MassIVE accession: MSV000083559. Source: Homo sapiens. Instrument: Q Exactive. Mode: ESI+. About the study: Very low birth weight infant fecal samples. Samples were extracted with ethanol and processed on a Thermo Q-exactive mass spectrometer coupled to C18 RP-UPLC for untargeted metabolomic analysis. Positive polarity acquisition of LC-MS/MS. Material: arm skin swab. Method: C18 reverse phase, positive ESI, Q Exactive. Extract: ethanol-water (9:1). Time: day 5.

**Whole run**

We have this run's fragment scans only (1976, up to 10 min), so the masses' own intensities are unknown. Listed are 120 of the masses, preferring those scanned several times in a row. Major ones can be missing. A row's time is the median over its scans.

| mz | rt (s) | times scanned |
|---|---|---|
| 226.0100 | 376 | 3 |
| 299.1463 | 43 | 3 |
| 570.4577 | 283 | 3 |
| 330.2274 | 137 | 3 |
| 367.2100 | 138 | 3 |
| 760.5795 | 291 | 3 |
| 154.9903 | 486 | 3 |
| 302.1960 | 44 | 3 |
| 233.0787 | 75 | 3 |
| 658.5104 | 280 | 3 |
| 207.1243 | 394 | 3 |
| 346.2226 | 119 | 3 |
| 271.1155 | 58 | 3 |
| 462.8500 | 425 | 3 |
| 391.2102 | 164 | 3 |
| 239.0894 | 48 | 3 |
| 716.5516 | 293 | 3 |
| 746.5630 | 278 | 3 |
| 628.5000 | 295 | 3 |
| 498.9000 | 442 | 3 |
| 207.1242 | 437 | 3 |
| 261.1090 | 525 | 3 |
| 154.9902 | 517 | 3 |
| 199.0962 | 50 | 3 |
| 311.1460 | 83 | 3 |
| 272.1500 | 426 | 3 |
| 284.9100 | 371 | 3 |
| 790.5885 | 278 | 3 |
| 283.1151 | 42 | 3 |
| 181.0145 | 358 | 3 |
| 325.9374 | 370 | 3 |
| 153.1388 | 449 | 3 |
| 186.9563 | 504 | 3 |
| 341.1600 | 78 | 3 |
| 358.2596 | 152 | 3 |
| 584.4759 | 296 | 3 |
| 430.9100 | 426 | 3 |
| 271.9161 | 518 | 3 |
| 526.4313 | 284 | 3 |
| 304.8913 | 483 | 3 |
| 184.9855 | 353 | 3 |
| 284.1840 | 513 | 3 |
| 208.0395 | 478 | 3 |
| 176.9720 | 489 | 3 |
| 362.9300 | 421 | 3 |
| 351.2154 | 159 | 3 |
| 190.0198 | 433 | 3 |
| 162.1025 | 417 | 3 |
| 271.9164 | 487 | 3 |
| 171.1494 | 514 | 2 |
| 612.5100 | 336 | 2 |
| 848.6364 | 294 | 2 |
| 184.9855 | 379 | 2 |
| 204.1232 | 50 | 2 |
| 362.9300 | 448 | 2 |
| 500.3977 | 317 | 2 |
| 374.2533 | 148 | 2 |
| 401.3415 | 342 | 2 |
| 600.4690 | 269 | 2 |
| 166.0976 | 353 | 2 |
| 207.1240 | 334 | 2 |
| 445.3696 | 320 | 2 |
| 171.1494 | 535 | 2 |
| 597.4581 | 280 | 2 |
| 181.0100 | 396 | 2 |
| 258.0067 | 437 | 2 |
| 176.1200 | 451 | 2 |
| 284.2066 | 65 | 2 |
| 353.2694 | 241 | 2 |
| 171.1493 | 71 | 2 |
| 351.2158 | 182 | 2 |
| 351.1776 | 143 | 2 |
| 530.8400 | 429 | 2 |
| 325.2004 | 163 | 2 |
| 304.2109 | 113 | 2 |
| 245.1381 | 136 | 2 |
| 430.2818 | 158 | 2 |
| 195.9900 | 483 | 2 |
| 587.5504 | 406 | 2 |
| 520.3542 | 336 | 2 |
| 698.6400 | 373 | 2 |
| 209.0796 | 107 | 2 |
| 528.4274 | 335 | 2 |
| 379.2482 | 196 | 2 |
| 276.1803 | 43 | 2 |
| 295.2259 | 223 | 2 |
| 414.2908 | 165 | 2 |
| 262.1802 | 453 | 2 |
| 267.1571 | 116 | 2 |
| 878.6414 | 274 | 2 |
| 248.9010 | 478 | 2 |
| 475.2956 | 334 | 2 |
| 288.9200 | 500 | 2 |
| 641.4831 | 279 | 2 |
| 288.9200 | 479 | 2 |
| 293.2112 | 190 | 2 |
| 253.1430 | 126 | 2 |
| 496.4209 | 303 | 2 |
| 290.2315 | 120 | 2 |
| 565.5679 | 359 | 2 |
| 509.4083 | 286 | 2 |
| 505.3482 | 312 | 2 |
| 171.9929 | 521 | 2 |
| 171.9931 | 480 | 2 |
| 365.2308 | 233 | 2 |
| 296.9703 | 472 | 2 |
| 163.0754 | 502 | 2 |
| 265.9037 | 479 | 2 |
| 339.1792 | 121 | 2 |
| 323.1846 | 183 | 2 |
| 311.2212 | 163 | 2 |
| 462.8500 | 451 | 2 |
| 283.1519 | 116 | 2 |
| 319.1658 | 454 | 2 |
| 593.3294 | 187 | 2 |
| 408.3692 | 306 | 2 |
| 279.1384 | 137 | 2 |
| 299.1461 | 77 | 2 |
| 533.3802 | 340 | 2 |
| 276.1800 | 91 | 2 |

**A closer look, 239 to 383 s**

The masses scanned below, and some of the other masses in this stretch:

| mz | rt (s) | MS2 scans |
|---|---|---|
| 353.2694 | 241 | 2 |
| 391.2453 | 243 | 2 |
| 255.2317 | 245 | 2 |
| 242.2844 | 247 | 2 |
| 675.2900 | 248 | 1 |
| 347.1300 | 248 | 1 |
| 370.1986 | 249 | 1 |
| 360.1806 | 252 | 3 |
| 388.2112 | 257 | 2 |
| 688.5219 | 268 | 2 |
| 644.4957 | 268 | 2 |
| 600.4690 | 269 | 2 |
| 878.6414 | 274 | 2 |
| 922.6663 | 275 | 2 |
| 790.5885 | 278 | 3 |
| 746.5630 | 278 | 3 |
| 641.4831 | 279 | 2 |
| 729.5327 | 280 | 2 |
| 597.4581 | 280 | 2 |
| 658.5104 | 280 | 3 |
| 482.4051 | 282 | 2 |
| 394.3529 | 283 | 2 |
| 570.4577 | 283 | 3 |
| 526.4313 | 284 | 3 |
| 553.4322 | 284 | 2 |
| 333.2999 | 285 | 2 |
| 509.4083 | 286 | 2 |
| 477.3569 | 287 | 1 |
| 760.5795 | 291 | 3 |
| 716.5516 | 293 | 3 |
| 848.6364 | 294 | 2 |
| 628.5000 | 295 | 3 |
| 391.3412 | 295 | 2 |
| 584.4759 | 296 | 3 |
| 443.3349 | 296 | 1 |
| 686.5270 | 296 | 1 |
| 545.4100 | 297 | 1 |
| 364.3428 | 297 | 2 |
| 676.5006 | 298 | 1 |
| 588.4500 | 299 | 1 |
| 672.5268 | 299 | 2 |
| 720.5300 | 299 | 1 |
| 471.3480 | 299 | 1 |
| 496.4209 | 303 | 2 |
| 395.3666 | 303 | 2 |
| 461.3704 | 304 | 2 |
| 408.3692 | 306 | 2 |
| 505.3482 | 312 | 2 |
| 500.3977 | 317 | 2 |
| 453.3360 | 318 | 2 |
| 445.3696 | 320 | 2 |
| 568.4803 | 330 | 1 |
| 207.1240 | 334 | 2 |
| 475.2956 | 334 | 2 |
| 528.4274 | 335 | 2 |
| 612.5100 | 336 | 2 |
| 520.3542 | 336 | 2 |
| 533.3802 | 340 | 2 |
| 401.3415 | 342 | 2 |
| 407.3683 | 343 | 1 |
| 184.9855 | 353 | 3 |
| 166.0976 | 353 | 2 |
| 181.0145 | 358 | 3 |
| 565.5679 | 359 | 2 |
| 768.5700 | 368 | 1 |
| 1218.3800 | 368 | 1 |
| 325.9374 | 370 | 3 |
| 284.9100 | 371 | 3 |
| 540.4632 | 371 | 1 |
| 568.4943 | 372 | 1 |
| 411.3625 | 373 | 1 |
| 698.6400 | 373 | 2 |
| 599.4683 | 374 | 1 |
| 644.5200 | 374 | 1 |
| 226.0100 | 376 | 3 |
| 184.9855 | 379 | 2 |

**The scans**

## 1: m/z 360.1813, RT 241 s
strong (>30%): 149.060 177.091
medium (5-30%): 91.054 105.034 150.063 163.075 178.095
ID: Likely formula C20H22O5 ([M+NH4]+, ion C20H26NO5+). Estimated probability 0.87.
Ranked candidates for C20H22O5 [M+NH4]+:
Di(propylene glycol) dibenzoate, CC(COCC(C)OC(=O)c1ccccc1)OC(=O)c1ccccc1 (0.05)
O=C(CCc1ccccc1)OCCOCCOC(=O)c1ccccc1 (in silico) (0.05)
not listed (0.90)
Annotated peaks:
177.091: C11H13O2+
163.075: C10H11O2+
149.060: C9H9O2+
105.034: C7H5O+
91.054: C7H7+

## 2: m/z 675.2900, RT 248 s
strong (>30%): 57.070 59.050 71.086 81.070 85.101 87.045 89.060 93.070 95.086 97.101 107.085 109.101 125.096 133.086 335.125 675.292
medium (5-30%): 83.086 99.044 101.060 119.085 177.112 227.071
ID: Low-mass fragments fit 119.085 C9H11+, 109.101 C8H13+, 107.085 C8H11+, 97.101 C7H13+, 95.086 C7H11+, 93.070 C7H9+, 89.060 C4H9O2+, 87.045 C4H7O2+, 85.101 C6H13+, 83.086 C6H11+, 81.070 C6H9+, 71.086 C5H11+, 59.050 C3H7O+, 57.070 C4H9+.

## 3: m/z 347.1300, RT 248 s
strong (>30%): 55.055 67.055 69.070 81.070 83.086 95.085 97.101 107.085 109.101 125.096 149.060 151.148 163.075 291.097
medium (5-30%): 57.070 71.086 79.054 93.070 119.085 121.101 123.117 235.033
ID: Ranked ion formulas (unconfirmed): C19H23O4S+, score 0.21; C13H24NaO9+, score 0.11. Low-mass fragments fit 151.148 C11H19+, 123.117 C9H15+, 121.101 C9H13+, 119.085 C9H11+, 109.101 C8H13+, 107.085 C8H11+, 97.101 C7H13+, 95.085 C7H11+, 93.070 C7H9+, 83.086 C6H11+, 81.070 C6H9+, 79.054 C6H7+, 71.086 C5H11+, 69.070 C5H9+, 67.055 C5H7+, 57.070 C4H9+, 55.055 C4H7+.

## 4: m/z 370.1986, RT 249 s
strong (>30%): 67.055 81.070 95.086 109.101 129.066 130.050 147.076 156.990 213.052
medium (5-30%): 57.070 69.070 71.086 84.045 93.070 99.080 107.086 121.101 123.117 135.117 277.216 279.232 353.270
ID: Low-mass fragments fit 135.117 C10H15+, 130.050 C5H8NO3+, 129.066 C5H9N2O2+, 123.117 C9H15+, 121.101 C9H13+, 109.101 C8H13+, 107.086 C8H11+, 95.086 C7H11+, 93.070 C7H9+, 84.045 C4H6NO+, 81.070 C6H9+, 71.086 C5H11+, 69.070 C5H9+, 67.055 C5H7+, 57.070 C4H9+.

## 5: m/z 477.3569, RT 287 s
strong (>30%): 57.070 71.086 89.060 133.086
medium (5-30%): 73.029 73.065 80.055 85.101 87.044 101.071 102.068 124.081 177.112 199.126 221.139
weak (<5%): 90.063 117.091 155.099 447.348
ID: Low-mass fragments fit 101.071 C4H9N2O+, 89.060 C4H9O2+, 87.044 C4H7O2+, 85.101 C6H13+, 73.029 C3H5O2+, 71.086 C5H11+, 57.070 C4H9+.

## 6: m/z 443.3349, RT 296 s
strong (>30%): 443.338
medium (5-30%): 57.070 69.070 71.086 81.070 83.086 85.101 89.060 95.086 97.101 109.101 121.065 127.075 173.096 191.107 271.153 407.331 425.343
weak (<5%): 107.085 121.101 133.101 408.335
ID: Ion formula probably C23H48NaO6+. Another ion of the same compound would help confirm this. Estimated probability 0.73.
Annotated peaks:
443.338: C23H48NaO6+ (precursor)
271.153: C12H24NaO5+
133.101: C10H13+
127.075: C7H11O2+
121.101: C9H13+
121.065: C8H9O+
109.101: C8H13+
107.085: C8H11+
97.101: C7H13+
95.086: C7H11+
85.101: C6H13+
83.086: C6H11+
81.070: C6H9+
71.086: C5H11+
69.070: C5H9+
57.070: C4H9+

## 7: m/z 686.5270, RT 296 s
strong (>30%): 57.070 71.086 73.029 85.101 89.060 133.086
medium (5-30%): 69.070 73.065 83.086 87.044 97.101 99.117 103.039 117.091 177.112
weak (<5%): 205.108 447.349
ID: Low-mass fragments fit 103.039 C4H7O3+, 99.117 C7H15+, 97.101 C7H13+, 89.060 C4H9O2+, 87.044 C4H7O2+, 85.101 C6H13+, 83.086 C6H11+, 73.029 C3H5O2+, 71.086 C5H11+, 69.070 C5H9+, 57.070 C4H9+.

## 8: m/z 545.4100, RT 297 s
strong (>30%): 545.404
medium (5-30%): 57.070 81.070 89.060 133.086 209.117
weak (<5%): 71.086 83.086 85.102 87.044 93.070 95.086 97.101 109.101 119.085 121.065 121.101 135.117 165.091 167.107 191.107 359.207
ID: Low-mass fragments fit 135.117 C10H15+, 121.101 C9H13+, 119.085 C9H11+, 109.101 C8H13+, 97.101 C7H13+, 95.086 C7H11+, 93.070 C7H9+, 89.060 C4H9O2+, 87.044 C4H7O2+, 85.102 C6H13+, 83.086 C6H11+, 81.070 C6H9+, 71.086 C5H11+, 57.070 C4H9+.

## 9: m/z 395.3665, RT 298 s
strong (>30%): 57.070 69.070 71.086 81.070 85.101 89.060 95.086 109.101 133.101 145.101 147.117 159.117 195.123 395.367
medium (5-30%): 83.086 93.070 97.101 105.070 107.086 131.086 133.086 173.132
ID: Likely formula C29H50O2 ([M+H-2H2O]+, ion C29H47+). Estimated probability 0.86. Likely class: Steroids and steroid derivatives.
Annotated peaks:
395.367: C29H47+ (precursor)
173.132: C13H17+
159.117: C12H15+
147.117: C11H15+
145.101: C11H13+
133.101: C10H13+
131.086: C10H11+
109.101: C8H13+
107.086: C8H11+
105.070: C8H9+
97.101: C7H13+
95.086: C7H11+
93.070: C7H9+
85.101: C6H13+
83.086: C6H11+
81.070: C6H9+
71.086: C5H11+
69.070: C5H9+
57.070: C4H9+

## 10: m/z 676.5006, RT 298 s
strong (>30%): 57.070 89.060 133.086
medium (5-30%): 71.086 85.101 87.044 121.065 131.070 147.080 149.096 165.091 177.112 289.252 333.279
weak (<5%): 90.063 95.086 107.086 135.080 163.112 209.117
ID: Tentatively CCCCCCCCCCCCc1ccc(OCCOCCOCCOCCOCCOCCOCCOCCOCCO)cc1 or a related isomer (C36H66O10, [M+NH4]+). Estimated probability 0.53. Likely class: Phenol ethers.
Ranked candidates for C36H66O10 [M+NH4]+:
CCCCCCCCCCCCc1ccc(OCCOCCOCCOCCOCCOCCOCCOCCOCCO)cc1 (0.31)
not listed (0.69)
Annotated peaks:
333.279: C22H37O2+
289.252: C20H33O+
209.117: C12H17O3+
165.091: C10H13O2+
163.112: C11H15O+
149.096: C10H13O+
147.080: C10H11O+
135.080: C9H11O+
131.070: C6H11O3+
121.065: C8H9O+
107.086: C8H11+
95.086: C7H11+
87.044: C4H7O2+
85.101: C6H13+
71.086: C5H11+
57.070: C4H9+

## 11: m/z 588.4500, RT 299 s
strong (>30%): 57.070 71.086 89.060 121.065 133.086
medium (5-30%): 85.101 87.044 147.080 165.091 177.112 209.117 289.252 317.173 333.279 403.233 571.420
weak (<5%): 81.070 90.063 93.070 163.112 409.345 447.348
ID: Tentatively CCCCCCCCCCCCc1ccc(OCCOCCOCCOCCOCCOCCOCCO)cc1 or a related isomer (C32H58O8, [M+NH4]+). Estimated probability 0.52.
Ranked candidates for C32H58O8 [M+NH4]+:
CCCCCCCCCCCCc1ccc(OCCOCCOCCOCCOCCOCCOCCO)cc1 (0.09)
CCCCCCCCCCC(C)c1ccc(OCCOCCOCCOCCOCCOCCOCCO)cc1 (in silico) (0.03)
not listed (0.88)
Annotated peaks:
571.420: C32H59O8+
409.345: C29H45O+
403.233: C20H35O8+
289.252: C20H33O+
209.117: C12H17O3+
165.091: C10H13O2+
163.112: C11H15O+
147.080: C10H11O+
121.065: C8H9O+
93.070: C7H9+
87.044: C4H7O2+
85.101: C6H13+
81.070: C6H9+
71.086: C5H11+
57.070: C4H9+

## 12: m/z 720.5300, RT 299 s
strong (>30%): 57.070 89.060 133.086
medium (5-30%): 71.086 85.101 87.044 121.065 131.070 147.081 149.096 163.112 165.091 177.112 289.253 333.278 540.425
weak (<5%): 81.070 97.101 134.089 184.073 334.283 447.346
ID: Ion formula probably C38H74NO11+. Estimated probability 0.55.
Ranked candidates for C38H70O11 [M+NH4]+:
CCCCCCCCCCCCc1ccc(OCCOCCOCCOCCOCCOCCOCCOCCOCCOCCO)cc1 (in silico) (0.22)
not listed (0.78)
Annotated peaks:
540.425: C31H58NO6+
333.278: C22H37O2+
289.253: C20H33O+
165.091: C10H13O2+
163.112: C11H15O+
149.096: C10H13O+
147.081: C10H11O+
131.070: C6H11O3+
121.065: C8H9O+
97.101: C7H13+
87.044: C4H7O2+
85.101: C6H13+
81.070: C6H9+
71.086: C5H11+
57.070: C4H9+

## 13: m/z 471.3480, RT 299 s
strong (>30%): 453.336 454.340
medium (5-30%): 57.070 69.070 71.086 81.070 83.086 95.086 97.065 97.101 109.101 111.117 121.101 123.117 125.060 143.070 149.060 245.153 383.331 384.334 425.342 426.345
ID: Likely formula C30H46O4 ([M+H]+, ion C30H47O4+). Estimated probability 0.80. Likely class: Prenol lipids. A better scan would help confirm this.
Annotated peaks:
453.336: C30H45O3+
425.342: C29H45O2+
383.331: C27H43O+
245.153: C16H21O2+
149.060: C9H9O2+
143.070: C7H11O3+
125.060: C7H9O2+
123.117: C9H15+
121.101: C9H13+
111.117: C8H15+
109.101: C8H13+
97.101: C7H13+
97.065: C6H9O+
95.086: C7H11+
83.086: C6H11+
81.070: C6H9+
71.086: C5H11+
69.070: C5H9+
57.070: C4H9+

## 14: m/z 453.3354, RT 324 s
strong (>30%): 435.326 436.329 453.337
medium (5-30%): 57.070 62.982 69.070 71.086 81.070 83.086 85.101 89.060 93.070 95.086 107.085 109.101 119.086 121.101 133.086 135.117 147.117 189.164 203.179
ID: Ion formula C30H45O3+; adduct and structure open. Estimated probability 1.00.
Annotated peaks:
453.337: C30H45O3+ (precursor)
435.326: C30H43O2+
203.179: C15H23+
189.164: C14H21+
147.117: C11H15+
135.117: C10H15+
121.101: C9H13+
119.086: C9H11+
109.101: C8H13+
107.085: C8H11+
95.086: C7H11+
93.070: C7H9+
85.101: C6H13+
83.086: C6H11+
81.070: C6H9+
71.086: C5H11+
69.070: C5H9+
57.070: C4H9+

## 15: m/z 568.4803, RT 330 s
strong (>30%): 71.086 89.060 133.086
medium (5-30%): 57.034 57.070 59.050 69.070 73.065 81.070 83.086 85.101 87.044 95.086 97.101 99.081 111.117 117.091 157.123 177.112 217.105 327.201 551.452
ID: Likely formula C30H62O8 ([M+NH4]+, ion C30H66NO8+). Estimated probability 0.97.
Ranked candidates for C30H62O8 [M+NH4]+:
CCCCCCCCCCCCCCCCOCCOCCOCCOCCOCCOCCOCCO (0.05)
CCCCCCCCCCCCCCCCOCC(COCCOCCOCCOCCOCCO)OC (in silico) (0.05)
CCCCCCCCCCCCCCOCC(C)OCC(C)OCCOCCOCCOCCOCCO (0.04)
not listed (0.86)
Annotated peaks:
551.452: C30H63O8+
327.201: C14H31O8+
157.123: C9H17O2+
117.091: C6H13O2+
111.117: C8H15+
99.081: C6H11O+
97.101: C7H13+
95.086: C7H11+
87.044: C4H7O2+
85.101: C6H13+
83.086: C6H11+
81.070: C6H9+
73.065: C4H9O+
71.086: C5H11+
69.070: C5H9+
59.050: C3H7O+
57.070: C4H9+
57.034: C3H5O+

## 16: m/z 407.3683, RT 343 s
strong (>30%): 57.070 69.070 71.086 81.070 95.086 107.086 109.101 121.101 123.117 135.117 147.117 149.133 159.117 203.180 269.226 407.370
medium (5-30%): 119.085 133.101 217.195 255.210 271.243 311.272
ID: Ion formula C30H47+; adduct and structure open. Estimated probability 0.97.
Annotated peaks:
407.370: C30H47+ (precursor)
311.272: C23H35+
271.243: C20H31+
269.226: C20H29+
255.210: C19H27+
217.195: C16H25+
203.180: C15H23+
159.117: C12H15+
149.133: C11H17+
147.117: C11H15+
135.117: C10H15+
133.101: C10H13+
123.117: C9H15+
121.101: C9H13+
119.085: C9H11+
109.101: C8H13+
107.086: C8H11+
95.086: C7H11+
81.070: C6H9+
71.086: C5H11+
69.070: C5H9+
57.070: C4H9+

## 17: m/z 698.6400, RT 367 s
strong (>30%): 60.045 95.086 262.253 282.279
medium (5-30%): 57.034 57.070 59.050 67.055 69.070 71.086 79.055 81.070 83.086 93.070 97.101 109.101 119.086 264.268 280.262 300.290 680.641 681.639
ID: Ranked ion formulas (unconfirmed): C46H84NO3+, score 0.41. Low-mass fragments fit 119.086 C9H11+, 109.101 C8H13+, 97.101 C7H13+, 95.086 C7H11+, 93.070 C7H9+, 83.086 C6H11+, 81.070 C6H9+, 79.055 C6H7+, 71.086 C5H11+, 69.070 C5H9+, 67.055 C5H7+, 60.045 C2H6NO+, 59.050 C3H7O+, 57.070 C4H9+, 57.034 C3H5O+.

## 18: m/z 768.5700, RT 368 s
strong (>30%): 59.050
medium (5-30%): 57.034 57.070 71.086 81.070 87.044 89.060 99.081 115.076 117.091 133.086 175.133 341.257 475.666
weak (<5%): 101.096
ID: Low-mass fragments fit 89.060 C4H9O2+, 87.044 C4H7O2+, 81.070 C6H9+, 71.086 C5H11+, 59.050 C3H7O+, 57.070 C4H9+, 57.034 C3H5O+.

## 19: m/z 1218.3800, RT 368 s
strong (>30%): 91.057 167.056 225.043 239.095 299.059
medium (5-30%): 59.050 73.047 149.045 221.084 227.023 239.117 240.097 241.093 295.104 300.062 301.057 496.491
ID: Reads as siloxane background ion. Estimated probability 0.95.

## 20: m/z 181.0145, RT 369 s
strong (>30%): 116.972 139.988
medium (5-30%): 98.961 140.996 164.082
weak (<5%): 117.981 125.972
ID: Reads as inorganic or metal-containing ion. Estimated probability 0.80.

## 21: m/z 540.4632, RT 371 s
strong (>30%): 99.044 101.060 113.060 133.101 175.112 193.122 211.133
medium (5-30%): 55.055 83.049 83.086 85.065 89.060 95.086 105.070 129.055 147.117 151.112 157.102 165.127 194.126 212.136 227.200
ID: Ion formula probably C32H62NO5+. Estimated probability 0.58.
Annotated peaks:
227.200: C14H27O2+
211.133: C12H19O3+
193.122: C12H17O2+
175.112: C12H15O+
165.127: C11H17O+
157.102: C12H13+
151.112: C10H15O+
147.117: C11H15+
133.101: C10H13+
129.055: C6H9O3+
113.060: C6H9O2+
105.070: C8H9+
101.060: C5H9O2+
99.044: C5H7O2+
95.086: C7H11+
85.065: C5H9O+
83.086: C6H11+
83.049: C5H7O+
55.055: C4H7+

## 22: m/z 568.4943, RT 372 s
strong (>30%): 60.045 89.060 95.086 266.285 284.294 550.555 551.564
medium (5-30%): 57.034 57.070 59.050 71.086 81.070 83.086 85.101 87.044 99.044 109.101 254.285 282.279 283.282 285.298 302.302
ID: Low-mass fragments fit 109.101 C8H13+, 95.086 C7H11+, 89.060 C4H9O2+, 87.044 C4H7O2+, 85.101 C6H13+, 83.086 C6H11+, 81.070 C6H9+, 71.086 C5H11+, 60.045 C2H6NO+, 59.050 C3H7O+, 57.070 C4H9+, 57.034 C3H5O+.

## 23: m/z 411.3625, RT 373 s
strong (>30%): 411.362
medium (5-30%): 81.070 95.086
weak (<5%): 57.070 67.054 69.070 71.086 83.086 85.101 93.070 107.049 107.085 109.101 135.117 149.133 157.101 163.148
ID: Likely formula C29H46O ([M+H]+, ion C29H47O+). Estimated probability 0.79. Likely class: Steroids and steroid derivatives.
Ranked candidates:
Stigmasta-3,5-dien-7-one, CCC(CCC(C)C1CCC2C3C(=O)C=C4C=CCCC4(C)C3CCC12C)C(C)C as [M+H]+ (0.32)
CCC(CCC(C)C1CCC2C3C(=O)C=C4CC(O)CCC4(C)C3CCC12C)C(C)C as [M+H-H2O]+ (0.06)
Stigmasta-4,6-dien-3-one, CCC(CCC(C)C1CCC2C3C=CC4=CC(=O)CCC4(C)C3CCC12C)C(C)C as [M+H]+ (0.04)
not listed (0.58)
Annotated peaks:
411.362: C29H47O+ (precursor)
163.148: C12H19+
157.101: C12H13+
149.133: C11H17+
135.117: C10H15+
109.101: C8H13+
107.085: C8H11+
107.049: C7H7O+
95.086: C7H11+
93.070: C7H9+
85.101: C6H13+
83.086: C6H11+
81.070: C6H9+
71.086: C5H11+
69.070: C5H9+
67.054: C5H7+
57.070: C4H9+

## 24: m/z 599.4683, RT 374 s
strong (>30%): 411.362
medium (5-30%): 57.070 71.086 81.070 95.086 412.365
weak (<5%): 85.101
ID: Likely formula C38H62O5 ([M+H]+, ion C38H63O5+). Estimated probability 0.78. Likely class: Steroids and steroid derivatives.
Ranked candidates for C38H62O5 [M+H]+:
CCC(CCC(C)C1CCC2C3C(=O)C=C4CC(OC(=O)CCCCCCCC(=O)O)CCC4(C)C3CCC12C)C(C)C (in silico) (0.13)
CCCCCCCCCCCCC=CC12C(=O)OC3(C)OC4(C)OC(=O)C(=CC1CCCCCCCCCCCC)C4C32 (0.06)
not listed (0.81)
Annotated peaks:
411.362: C29H47O+
95.086: C7H11+
85.101: C6H13+
81.070: C6H9+
71.086: C5H11+
57.070: C4H9+

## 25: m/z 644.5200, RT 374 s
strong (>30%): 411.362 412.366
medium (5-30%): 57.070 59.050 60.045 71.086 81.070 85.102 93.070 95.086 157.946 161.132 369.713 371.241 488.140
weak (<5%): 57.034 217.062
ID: Ion formula probably C38H71NNaO5+. Another ion of the same compound would help confirm this. Estimated probability 0.54.
Annotated peaks:
411.362: C27H48NaO+
161.132: C12H17+
95.086: C7H11+
93.070: C7H9+
85.102: C6H13+
81.070: C6H9+
71.086: C5H11+
60.045: C2H6NO+
59.050: C3H7O+
57.070: C4H9+
57.034: C3H5O+

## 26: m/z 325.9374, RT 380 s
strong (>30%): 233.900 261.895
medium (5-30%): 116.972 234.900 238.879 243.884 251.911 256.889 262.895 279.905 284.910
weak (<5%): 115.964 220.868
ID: Reads as inorganic or metal-containing ion. Estimated probability 0.80.

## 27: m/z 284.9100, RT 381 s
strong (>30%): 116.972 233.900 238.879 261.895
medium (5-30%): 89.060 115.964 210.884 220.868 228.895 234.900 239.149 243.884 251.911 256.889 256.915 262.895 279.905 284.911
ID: Reads as inorganic or metal-containing ion. Estimated probability 0.80.

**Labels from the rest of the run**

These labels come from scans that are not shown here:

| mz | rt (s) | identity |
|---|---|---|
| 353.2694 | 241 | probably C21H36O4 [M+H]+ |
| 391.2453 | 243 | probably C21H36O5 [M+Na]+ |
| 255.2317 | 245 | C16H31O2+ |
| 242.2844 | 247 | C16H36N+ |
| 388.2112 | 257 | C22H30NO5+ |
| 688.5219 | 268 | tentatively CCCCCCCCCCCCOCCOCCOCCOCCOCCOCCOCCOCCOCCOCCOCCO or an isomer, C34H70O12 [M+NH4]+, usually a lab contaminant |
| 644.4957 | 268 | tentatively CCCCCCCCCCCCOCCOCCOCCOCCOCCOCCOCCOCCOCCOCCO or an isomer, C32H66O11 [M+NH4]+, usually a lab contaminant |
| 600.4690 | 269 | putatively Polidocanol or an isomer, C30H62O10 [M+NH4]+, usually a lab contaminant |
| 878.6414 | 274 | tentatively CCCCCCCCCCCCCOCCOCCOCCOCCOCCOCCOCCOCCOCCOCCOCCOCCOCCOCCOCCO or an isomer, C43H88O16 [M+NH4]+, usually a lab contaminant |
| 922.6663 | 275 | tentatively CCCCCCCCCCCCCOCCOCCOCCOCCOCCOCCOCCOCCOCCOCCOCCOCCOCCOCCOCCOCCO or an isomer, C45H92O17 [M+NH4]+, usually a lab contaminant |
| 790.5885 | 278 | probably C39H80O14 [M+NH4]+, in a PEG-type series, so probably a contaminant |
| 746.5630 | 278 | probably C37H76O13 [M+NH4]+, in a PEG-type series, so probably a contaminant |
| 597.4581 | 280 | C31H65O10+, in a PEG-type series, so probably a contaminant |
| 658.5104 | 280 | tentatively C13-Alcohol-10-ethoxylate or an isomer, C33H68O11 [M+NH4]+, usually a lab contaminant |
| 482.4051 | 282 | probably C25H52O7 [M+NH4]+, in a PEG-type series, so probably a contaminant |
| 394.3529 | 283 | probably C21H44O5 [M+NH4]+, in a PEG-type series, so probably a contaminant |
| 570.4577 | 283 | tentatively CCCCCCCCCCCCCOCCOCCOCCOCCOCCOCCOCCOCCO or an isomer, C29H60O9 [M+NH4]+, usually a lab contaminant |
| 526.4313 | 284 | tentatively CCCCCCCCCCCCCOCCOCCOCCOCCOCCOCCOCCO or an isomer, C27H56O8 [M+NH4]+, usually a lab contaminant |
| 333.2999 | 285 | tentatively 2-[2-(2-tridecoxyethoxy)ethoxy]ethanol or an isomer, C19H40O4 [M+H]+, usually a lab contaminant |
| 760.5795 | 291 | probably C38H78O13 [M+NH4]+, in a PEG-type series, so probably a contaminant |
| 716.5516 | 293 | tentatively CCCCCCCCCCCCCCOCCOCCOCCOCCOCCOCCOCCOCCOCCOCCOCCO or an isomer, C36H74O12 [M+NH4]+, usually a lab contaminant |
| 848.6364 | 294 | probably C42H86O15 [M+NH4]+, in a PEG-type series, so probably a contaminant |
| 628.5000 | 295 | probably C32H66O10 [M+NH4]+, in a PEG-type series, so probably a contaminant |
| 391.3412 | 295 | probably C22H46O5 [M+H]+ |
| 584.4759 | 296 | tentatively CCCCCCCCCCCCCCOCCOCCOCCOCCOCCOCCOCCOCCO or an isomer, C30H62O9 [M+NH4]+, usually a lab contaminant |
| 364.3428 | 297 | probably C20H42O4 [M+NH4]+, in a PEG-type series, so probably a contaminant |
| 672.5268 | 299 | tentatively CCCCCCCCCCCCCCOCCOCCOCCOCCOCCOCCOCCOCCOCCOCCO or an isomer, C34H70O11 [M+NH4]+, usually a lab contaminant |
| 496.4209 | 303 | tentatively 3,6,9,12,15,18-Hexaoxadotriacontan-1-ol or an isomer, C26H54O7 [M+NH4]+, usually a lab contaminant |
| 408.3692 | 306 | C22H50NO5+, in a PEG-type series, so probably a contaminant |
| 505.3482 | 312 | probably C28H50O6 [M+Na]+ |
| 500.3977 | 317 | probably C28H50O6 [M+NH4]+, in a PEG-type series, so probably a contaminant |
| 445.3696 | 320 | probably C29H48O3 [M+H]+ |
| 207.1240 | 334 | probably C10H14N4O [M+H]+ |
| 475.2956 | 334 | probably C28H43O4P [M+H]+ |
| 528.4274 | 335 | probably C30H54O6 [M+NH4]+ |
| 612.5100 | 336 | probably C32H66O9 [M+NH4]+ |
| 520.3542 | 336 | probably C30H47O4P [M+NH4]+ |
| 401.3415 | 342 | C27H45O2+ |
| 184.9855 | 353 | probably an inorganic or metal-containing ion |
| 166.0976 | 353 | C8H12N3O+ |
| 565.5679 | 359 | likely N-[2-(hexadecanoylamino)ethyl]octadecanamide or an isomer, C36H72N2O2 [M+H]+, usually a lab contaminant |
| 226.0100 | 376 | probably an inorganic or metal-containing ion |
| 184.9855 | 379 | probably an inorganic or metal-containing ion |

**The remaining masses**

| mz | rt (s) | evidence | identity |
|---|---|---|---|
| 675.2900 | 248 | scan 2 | no label |
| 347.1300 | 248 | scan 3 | no label |
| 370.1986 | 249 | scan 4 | no label |
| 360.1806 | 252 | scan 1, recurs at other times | probably C20H22O5 [M+NH4]+ (perhaps background, or a peak's tail) |
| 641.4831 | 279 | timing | probably [M+H]+ of the molecule that gives 658.5104 (tentatively C13-Alcohol-10-ethoxylate or an isomer), usually a lab contaminant |
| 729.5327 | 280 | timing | probably [M+H]+ of the molecule that gives 746.5630 (C37H76O13), in a PEG-type series, so probably a contaminant |
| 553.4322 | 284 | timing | probably [M+H]+ of the molecule that gives 570.4577 (tentatively CCCCCCCCCCCCCOCCOCCOCCOCCOCCOCCOCCOCCO or an isomer), usually a lab contaminant |
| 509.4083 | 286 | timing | probably [M+H]+ of the molecule that gives 526.4313 (tentatively CCCCCCCCCCCCCOCCOCCOCCOCCOCCOCCOCCO or an isomer), usually a lab contaminant |
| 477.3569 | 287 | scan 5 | no label |
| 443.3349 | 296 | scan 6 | tentatively C23H48NaO6+ |
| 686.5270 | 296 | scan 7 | no label |
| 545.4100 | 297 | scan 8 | no label |
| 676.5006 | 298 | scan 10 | tentatively CCCCCCCCCCCCc1ccc(OCCOCCOCCOCCOCCOCCOCCOCCOCCO)cc1 or an isomer, C36H66O10 [M+NH4]+, usually a lab contaminant |
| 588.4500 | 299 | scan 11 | tentatively CCCCCCCCCCCCc1ccc(OCCOCCOCCOCCOCCOCCOCCO)cc1 or an isomer, C32H58O8 [M+NH4]+, usually a lab contaminant |
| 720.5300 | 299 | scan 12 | tentatively C38H74NO11+, in a PEG-type series, so probably a contaminant |
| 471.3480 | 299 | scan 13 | probably C30H46O4 [M+H]+ |
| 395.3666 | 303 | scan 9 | probably C29H50O2 [M+H-2H2O]+ |
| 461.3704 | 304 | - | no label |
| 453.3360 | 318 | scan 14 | C30H45O3+ |
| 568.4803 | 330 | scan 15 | probably C30H62O8 [M+NH4]+ |
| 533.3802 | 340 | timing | probably [M+Na]+ of the molecule that gives 528.4274 (C30H54O6) |
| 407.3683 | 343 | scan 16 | C30H47+ |
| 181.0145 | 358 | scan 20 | probably an inorganic or metal-containing ion |
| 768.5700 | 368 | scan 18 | no label |
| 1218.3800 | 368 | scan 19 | probably a siloxane background ion |
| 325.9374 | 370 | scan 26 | probably an inorganic or metal-containing ion |
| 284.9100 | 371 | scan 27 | probably an inorganic or metal-containing ion |
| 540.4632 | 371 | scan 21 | tentatively C32H62NO5+ |
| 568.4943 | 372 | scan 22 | no label |
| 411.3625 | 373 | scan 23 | probably C29H46O [M+H]+ |
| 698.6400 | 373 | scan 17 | no label |
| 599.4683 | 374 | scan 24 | probably C38H62O5 [M+H]+ |
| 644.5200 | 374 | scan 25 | tentatively C38H71NNaO5+ |

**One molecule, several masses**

- At 278 s, 2 masses probably come from one molecule, C37H76O13, in a PEG-type series, so probably a contaminant: 746.5630 [M+NH4]+ and 729.5327 [M+H]+.
- At 280 s, 2 masses probably come from one molecule, tentatively C13-Alcohol-10-ethoxylate or an isomer (C33H68O11), usually a lab contaminant: 658.5104 [M+NH4]+ and 641.4831 [M+H]+.
- At 283 s, 2 masses probably come from one molecule, tentatively CCCCCCCCCCCCCOCCOCCOCCOCCOCCOCCOCCOCCO or an isomer (C29H60O9), usually a lab contaminant: 570.4577 [M+NH4]+ and 553.4322 [M+H]+.
- At 284 s, 2 masses probably come from one molecule, tentatively CCCCCCCCCCCCCOCCOCCOCCOCCOCCOCCOCCO or an isomer (C27H56O8), usually a lab contaminant: 526.4313 [M+NH4]+ and 509.4083 [M+H]+.
- At 335 s, 2 masses probably come from one molecule, C30H54O6: 528.4274 [M+NH4]+ and 533.3802 [M+Na]+.